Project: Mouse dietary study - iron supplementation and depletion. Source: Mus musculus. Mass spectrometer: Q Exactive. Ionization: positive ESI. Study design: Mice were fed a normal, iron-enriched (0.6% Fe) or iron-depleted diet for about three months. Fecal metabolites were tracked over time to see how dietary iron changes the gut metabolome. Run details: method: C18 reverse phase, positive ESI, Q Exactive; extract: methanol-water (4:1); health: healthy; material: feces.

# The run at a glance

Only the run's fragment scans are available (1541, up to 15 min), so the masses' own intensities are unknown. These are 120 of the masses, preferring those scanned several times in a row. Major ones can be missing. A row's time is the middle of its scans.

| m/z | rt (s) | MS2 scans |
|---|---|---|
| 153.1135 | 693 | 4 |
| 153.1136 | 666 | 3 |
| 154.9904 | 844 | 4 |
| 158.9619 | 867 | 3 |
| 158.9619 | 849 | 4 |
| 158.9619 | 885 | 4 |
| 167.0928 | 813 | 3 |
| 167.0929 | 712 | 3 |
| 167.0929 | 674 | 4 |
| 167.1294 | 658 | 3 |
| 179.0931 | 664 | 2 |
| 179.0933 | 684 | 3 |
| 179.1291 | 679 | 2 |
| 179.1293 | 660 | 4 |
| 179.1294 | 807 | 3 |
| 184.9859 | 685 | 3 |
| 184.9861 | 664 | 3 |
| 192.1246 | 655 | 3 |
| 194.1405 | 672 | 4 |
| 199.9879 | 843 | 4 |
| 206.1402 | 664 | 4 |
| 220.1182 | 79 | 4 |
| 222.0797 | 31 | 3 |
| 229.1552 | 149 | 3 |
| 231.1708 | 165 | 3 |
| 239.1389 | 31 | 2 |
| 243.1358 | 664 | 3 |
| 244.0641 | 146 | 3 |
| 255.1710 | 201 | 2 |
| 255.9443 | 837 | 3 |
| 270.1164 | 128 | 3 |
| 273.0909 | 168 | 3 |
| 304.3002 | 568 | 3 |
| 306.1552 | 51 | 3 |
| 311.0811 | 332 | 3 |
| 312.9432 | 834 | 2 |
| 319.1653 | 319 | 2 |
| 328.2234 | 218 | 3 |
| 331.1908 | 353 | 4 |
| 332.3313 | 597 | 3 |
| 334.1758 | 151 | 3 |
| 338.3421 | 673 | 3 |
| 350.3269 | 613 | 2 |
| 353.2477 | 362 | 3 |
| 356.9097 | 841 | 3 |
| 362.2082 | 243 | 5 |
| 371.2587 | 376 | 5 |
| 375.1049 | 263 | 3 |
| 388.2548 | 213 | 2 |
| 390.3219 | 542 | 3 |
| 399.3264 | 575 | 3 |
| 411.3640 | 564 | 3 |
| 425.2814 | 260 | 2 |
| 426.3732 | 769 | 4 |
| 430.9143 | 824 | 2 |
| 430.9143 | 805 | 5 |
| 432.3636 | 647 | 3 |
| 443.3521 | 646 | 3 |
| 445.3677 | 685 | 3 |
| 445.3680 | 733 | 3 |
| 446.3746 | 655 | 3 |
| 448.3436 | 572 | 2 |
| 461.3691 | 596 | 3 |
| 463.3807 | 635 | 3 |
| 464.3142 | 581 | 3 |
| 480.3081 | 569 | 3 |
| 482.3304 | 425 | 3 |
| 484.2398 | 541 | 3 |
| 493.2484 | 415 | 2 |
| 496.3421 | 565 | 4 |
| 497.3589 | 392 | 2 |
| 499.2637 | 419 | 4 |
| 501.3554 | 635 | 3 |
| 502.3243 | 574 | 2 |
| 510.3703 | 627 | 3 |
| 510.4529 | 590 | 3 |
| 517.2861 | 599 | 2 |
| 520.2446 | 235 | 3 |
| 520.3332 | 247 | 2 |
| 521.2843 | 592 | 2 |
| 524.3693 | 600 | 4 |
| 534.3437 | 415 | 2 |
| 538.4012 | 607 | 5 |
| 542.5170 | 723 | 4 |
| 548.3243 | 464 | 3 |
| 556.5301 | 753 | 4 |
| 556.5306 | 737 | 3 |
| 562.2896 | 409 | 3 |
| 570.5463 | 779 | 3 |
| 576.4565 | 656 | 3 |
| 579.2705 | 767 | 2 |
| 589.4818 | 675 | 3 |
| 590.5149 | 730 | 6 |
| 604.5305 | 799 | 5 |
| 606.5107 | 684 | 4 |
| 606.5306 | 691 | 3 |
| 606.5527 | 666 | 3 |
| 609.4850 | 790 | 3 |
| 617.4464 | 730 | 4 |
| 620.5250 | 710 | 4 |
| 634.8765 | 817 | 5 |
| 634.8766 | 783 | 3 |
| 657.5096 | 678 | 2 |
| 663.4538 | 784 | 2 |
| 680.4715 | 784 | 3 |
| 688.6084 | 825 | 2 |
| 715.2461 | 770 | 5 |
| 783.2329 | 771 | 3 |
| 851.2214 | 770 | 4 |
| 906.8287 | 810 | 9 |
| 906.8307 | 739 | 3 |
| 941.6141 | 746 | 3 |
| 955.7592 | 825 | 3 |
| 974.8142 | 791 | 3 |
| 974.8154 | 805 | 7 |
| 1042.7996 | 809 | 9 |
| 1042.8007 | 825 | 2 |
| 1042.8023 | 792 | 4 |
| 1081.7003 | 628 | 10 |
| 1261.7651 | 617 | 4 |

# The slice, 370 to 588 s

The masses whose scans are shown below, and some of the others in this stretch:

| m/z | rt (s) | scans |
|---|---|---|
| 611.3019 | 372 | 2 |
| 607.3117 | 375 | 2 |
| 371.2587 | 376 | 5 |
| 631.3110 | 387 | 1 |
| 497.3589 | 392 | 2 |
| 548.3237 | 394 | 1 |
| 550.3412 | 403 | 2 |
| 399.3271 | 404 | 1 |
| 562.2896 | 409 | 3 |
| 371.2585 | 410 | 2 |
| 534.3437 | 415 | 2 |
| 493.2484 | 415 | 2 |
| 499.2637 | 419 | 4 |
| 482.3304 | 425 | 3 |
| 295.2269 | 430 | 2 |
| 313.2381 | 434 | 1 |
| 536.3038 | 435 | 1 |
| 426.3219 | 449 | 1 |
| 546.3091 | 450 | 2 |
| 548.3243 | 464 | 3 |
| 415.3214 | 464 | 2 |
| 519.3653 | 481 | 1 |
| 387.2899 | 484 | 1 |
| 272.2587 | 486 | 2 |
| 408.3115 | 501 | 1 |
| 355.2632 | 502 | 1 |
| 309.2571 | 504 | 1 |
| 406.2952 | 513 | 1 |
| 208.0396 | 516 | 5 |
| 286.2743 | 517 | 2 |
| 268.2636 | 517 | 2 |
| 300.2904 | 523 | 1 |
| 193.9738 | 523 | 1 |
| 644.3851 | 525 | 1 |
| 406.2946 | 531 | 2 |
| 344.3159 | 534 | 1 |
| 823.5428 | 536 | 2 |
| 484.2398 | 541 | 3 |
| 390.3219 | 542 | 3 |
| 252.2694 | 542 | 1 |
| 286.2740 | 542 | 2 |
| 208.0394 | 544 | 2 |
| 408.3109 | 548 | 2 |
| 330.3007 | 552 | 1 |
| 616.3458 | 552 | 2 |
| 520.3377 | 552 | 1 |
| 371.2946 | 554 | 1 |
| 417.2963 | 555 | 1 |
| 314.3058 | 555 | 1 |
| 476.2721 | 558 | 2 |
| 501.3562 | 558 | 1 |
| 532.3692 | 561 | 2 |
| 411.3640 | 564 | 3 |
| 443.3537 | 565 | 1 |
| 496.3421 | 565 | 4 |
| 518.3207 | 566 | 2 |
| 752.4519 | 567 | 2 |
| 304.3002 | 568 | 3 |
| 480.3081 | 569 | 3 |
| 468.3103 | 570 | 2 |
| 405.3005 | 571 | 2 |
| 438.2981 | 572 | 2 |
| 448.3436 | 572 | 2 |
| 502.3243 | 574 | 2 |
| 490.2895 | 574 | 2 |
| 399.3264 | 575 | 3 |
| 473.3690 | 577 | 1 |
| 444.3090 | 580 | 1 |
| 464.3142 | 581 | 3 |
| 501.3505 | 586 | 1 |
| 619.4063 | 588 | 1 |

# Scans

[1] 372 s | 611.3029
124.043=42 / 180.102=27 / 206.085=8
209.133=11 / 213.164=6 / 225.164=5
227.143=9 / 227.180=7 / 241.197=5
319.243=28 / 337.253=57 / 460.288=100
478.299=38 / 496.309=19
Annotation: Tentative composition C27H43N6O10+. The call may need more than this one scan.

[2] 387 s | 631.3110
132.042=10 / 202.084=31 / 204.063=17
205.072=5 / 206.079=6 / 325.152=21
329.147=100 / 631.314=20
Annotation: Tentative composition C33H44N4NaO7+.
Chance of each structure for C33H44N4O7 [M+Na]+:
CCC1=C(C)C(Cc2[nH]c(Cc3[nH]c(CC4NC(=O)C(C)=C4CCO)c(C)c3CCC(=O)O)c(CCC(=O)O)c2C)NC1=O, p=25%
something else, p=75%

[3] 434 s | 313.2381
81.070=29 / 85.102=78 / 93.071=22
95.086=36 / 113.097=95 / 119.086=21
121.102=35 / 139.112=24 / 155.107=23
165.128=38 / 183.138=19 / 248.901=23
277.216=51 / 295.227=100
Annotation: Ion formula C18H33O4+; adduct and structure open.
Chance of each structure for C18H32O4 [M+H]+:
10,12-dioxooctadecanoic acid, CCCCCCC(=O)CC(=O)CCCCCCCCC(=O)O, p=13%
something else, p=87%

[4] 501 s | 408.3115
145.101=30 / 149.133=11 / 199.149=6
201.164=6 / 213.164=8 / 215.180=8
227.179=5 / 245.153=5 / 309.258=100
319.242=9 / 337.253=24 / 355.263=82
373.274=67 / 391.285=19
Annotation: Tentative: 12-Ketolithocholic acid (C24H38O4, [M+NH4]+), CC(CCC(=O)O)C1CCC2C3CCC4CC(O)CCC4(C)C3CC(=O)C12C, or a close isomer. Belongs to Lipids and lipid-like molecules > Steroids and steroid derivatives.

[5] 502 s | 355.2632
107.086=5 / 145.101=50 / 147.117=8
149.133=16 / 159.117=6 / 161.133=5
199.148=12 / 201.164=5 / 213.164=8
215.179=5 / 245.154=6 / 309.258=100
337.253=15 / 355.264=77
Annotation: Comes out with scan 4, and the two masses fit one molecule, C24H38O4, as [M+NH4]+ there and [M+H-2H2O]+ here. The ion is then C24H35O2+.

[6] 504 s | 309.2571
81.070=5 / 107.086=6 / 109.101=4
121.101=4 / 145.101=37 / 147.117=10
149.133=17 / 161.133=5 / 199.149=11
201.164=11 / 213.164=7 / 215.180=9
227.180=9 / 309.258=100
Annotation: Ion formula C23H33+; adduct and structure open. Possibly formed in the source.

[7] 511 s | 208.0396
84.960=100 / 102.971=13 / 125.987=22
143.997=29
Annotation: Likely calcium adduct ion: CaC7H10N3O2+.

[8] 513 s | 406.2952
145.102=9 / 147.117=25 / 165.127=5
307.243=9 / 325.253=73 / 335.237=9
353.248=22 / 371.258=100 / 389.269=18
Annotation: Ion formula C24H40NO4+; adduct and structure open. Likely class: Steroids and steroid derivatives.

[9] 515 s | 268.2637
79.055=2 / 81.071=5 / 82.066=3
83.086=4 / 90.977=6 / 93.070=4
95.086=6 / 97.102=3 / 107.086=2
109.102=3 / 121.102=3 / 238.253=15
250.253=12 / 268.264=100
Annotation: Ion formula C17H34NO+; adduct and structure open.

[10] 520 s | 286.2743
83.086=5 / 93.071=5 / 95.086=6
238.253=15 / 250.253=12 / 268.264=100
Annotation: Ion C17H36NO2+, likely [M+H]+ of C17H35NO2; structure open. Likely class: Organooxygen compounds.

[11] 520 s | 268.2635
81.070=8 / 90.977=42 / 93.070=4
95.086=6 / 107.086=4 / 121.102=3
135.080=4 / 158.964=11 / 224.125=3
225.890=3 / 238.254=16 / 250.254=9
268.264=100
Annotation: Elutes with scan 10, and the two masses fit one molecule, C17H35NO2, as [M+H]+ there and [M+H-H2O]+ here. So this ion is probably C17H34NO+.

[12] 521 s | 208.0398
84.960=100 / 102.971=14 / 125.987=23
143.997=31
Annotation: Likely calcium adduct ion: CaC7H10N3O2+.

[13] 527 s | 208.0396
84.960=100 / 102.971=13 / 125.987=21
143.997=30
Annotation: Likely calcium adduct ion: CaC7H10N3O2+.

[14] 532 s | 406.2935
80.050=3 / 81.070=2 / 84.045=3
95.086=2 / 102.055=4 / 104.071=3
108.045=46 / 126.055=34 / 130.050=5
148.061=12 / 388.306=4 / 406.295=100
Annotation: Ion C24H40NO4+, likely [M+H]+ of C24H39NO4; structure open.

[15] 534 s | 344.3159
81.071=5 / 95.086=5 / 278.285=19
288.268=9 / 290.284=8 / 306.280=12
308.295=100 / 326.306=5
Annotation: Ion C20H42NO3+, likely [M+H]+ of C20H41NO3; structure open.

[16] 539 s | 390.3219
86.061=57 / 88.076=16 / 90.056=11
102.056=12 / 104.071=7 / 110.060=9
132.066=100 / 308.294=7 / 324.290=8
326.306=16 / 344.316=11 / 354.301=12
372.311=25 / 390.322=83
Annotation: Ion C21H44NO5+, likely [M+H]+ of C21H43NO5; structure open.
Chance of each structure for C21H43NO5 [M+H]+:
CCCCCCCCCCCCCCC(O)C(O)C(CO)NC(C)C(=O)O (in silico), p=18%
something else, p=82%

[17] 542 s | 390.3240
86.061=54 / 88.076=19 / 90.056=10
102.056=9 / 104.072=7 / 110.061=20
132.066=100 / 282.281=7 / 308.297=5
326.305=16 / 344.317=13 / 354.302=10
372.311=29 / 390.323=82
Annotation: Tentative composition C21H44NO5+.

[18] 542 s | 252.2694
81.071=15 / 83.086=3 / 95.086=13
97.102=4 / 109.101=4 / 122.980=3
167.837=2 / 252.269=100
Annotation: Ion formula C17H34N+; adduct and structure open.

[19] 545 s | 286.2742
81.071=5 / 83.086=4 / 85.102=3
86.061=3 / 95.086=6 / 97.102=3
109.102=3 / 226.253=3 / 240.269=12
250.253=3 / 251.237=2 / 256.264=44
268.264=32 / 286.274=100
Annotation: Ion formula C17H36NO2+; adduct and structure open.

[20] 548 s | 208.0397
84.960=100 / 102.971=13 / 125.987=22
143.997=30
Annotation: Likely calcium adduct ion: CaC7H10N3O2+.

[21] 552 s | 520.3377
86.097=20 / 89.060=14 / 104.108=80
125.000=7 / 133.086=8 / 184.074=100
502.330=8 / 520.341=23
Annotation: lysophosphatidylcholine; LPC 18:2; C26H50NO7P; [M+H]+.

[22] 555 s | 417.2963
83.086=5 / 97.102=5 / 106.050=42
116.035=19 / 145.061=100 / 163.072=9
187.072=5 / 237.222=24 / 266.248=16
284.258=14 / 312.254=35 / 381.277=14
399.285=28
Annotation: Ion C21H41N2O6+, likely [M+H]+ of C21H40N2O6; structure open. Likely class: Carboxylic acids and derivatives.
Chance of each structure for C21H40N2O6 [M+H]+:
CCCCCCCCCCCCCC(O)CC(=O)NCC(=O)NC(CO)C(=O)O (in silico), p=15%
CC(C)CCCCCCCCCCC(O)CC(=O)NCC(=O)NC(CO)C(=O)O (in silico), p=6%
something else, p=79%

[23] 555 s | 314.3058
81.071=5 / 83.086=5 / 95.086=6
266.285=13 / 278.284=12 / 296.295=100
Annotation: Ion C19H40NO2+, likely [M+H]+ of C19H39NO2; structure open.

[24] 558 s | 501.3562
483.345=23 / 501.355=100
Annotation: Formula C29H50O5 ([M+Na]+), rings plus double bonds: 5. No structure assigned.

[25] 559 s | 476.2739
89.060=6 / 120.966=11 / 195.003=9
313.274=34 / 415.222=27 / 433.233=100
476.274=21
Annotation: Lipid LPE 16:0 (C21H44NO7P, [M+Na]+), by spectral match. Compound class: lysophosphatidylethanolamine.

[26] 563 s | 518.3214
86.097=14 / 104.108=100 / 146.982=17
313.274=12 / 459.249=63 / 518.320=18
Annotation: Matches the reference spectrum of LPC 16:0: C24H50NO7P, ion [M+Na]+. Branching and the place of the chain on the backbone are not determined. Class: lysophosphatidylcholine.

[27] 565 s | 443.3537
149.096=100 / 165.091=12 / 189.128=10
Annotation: Ion formula C29H47O3+; adduct and structure open. Likely class: Prenol lipids.

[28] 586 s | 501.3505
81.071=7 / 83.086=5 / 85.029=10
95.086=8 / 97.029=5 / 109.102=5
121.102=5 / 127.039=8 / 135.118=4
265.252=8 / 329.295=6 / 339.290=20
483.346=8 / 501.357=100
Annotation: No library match. No confident formula. Low-mass fragments fit 127.039 C6H7O3+, 109.102 C8H13+, 95.086 C7H11+, 85.029 C4H5O2+, 81.071 C6H9+.

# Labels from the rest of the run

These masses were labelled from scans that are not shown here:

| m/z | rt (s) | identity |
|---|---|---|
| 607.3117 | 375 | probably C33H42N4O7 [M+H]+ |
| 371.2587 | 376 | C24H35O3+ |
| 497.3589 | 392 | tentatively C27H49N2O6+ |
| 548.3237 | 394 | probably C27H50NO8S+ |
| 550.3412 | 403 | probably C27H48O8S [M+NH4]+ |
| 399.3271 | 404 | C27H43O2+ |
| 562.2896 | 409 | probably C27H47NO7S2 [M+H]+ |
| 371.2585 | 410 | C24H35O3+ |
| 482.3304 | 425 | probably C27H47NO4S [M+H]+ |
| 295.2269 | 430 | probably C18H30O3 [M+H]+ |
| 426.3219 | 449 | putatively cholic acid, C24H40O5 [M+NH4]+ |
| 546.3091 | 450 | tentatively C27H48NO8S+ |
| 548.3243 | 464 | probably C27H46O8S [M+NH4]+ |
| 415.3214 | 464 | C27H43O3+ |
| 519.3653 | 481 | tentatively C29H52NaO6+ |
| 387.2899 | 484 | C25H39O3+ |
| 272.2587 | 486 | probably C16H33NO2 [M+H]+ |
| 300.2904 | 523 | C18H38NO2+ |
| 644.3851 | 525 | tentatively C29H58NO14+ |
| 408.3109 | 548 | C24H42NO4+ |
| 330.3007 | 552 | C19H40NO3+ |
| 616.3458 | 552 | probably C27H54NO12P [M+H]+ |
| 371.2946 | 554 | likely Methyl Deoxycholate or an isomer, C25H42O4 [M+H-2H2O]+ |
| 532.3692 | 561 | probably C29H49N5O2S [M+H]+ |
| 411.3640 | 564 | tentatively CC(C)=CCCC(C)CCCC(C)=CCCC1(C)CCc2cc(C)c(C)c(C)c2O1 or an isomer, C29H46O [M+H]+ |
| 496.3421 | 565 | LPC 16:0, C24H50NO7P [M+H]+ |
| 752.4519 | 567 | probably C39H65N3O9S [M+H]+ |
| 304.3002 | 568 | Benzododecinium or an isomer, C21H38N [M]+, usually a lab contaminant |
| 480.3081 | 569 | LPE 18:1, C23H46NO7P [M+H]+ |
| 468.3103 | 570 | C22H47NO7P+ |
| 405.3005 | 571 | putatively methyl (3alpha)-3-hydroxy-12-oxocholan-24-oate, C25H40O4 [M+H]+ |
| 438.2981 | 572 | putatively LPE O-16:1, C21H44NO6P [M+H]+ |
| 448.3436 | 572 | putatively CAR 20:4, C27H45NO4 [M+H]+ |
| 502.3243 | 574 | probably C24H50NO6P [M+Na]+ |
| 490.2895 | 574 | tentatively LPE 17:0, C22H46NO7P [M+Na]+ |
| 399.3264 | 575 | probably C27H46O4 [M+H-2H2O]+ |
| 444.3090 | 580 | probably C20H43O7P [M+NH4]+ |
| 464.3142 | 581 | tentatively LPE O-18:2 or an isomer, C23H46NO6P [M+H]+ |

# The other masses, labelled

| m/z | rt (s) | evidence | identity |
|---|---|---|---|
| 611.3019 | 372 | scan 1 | tentatively C27H43N6O10+ |
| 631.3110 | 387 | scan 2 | tentatively C33H44N4NaO7+ |
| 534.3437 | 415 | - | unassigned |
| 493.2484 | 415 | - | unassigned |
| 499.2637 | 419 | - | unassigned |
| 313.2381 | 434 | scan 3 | C18H33O4+ |
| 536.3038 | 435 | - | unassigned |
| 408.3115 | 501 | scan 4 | tentatively 12-Ketolithocholic acid or an isomer, C24H38O4 [M+NH4]+ |
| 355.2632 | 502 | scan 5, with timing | probably [M+H-2H2O]+ of the molecule that gives 408.3115 (tentatively 12-Ketolithocholic acid or an isomer) |
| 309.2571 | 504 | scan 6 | probably C23H33+ |
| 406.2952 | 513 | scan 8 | C24H40NO4+ |
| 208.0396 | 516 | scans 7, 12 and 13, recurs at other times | probably a calcium adduct ion (perhaps background, or a peak's tail) |
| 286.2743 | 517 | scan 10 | probably C17H35NO2 [M+H]+ |
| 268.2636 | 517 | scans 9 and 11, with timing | probably [M+H-H2O]+ of the molecule that gives 286.2743 (C17H35NO2) |
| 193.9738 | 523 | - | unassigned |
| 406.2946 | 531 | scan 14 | probably C24H39NO4 [M+H]+ |
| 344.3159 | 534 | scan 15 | probably C20H41NO3 [M+H]+ |
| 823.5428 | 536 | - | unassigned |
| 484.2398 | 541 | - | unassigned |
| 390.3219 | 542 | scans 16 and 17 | probably C21H43NO5 [M+H]+ |
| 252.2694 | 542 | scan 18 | C17H34N+ |
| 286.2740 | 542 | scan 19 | C17H36NO2+ |
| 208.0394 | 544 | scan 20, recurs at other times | probably a calcium adduct ion (perhaps background, or a peak's tail) |
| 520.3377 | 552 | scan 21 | LPC 18:2, C26H50NO7P [M+H]+ |
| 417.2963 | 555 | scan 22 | probably C21H40N2O6 [M+H]+ |
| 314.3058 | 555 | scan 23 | probably C19H39NO2 [M+H]+ |
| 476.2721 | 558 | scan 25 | putatively LPE 16:0, C21H44NO7P [M+Na]+ |
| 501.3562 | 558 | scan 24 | probably C29H50O5 [M+Na]+ |
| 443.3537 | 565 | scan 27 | C29H47O3+ |
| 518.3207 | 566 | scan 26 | putatively LPC 16:0, C24H50NO7P [M+Na]+ |
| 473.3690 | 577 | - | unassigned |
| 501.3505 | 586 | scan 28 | unassigned |
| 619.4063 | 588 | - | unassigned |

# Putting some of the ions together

- At 501 s, 2 masses probably come from one molecule, tentatively 12-Ketolithocholic acid or an isomer (C24H38O4): 408.3115 [M+NH4]+ and 355.2632 [M+H-2H2O]+.
- At 517 s, 2 masses probably come from one molecule, C17H35NO2: 286.2743 [M+H]+ and 268.2636 [M+H-H2O]+.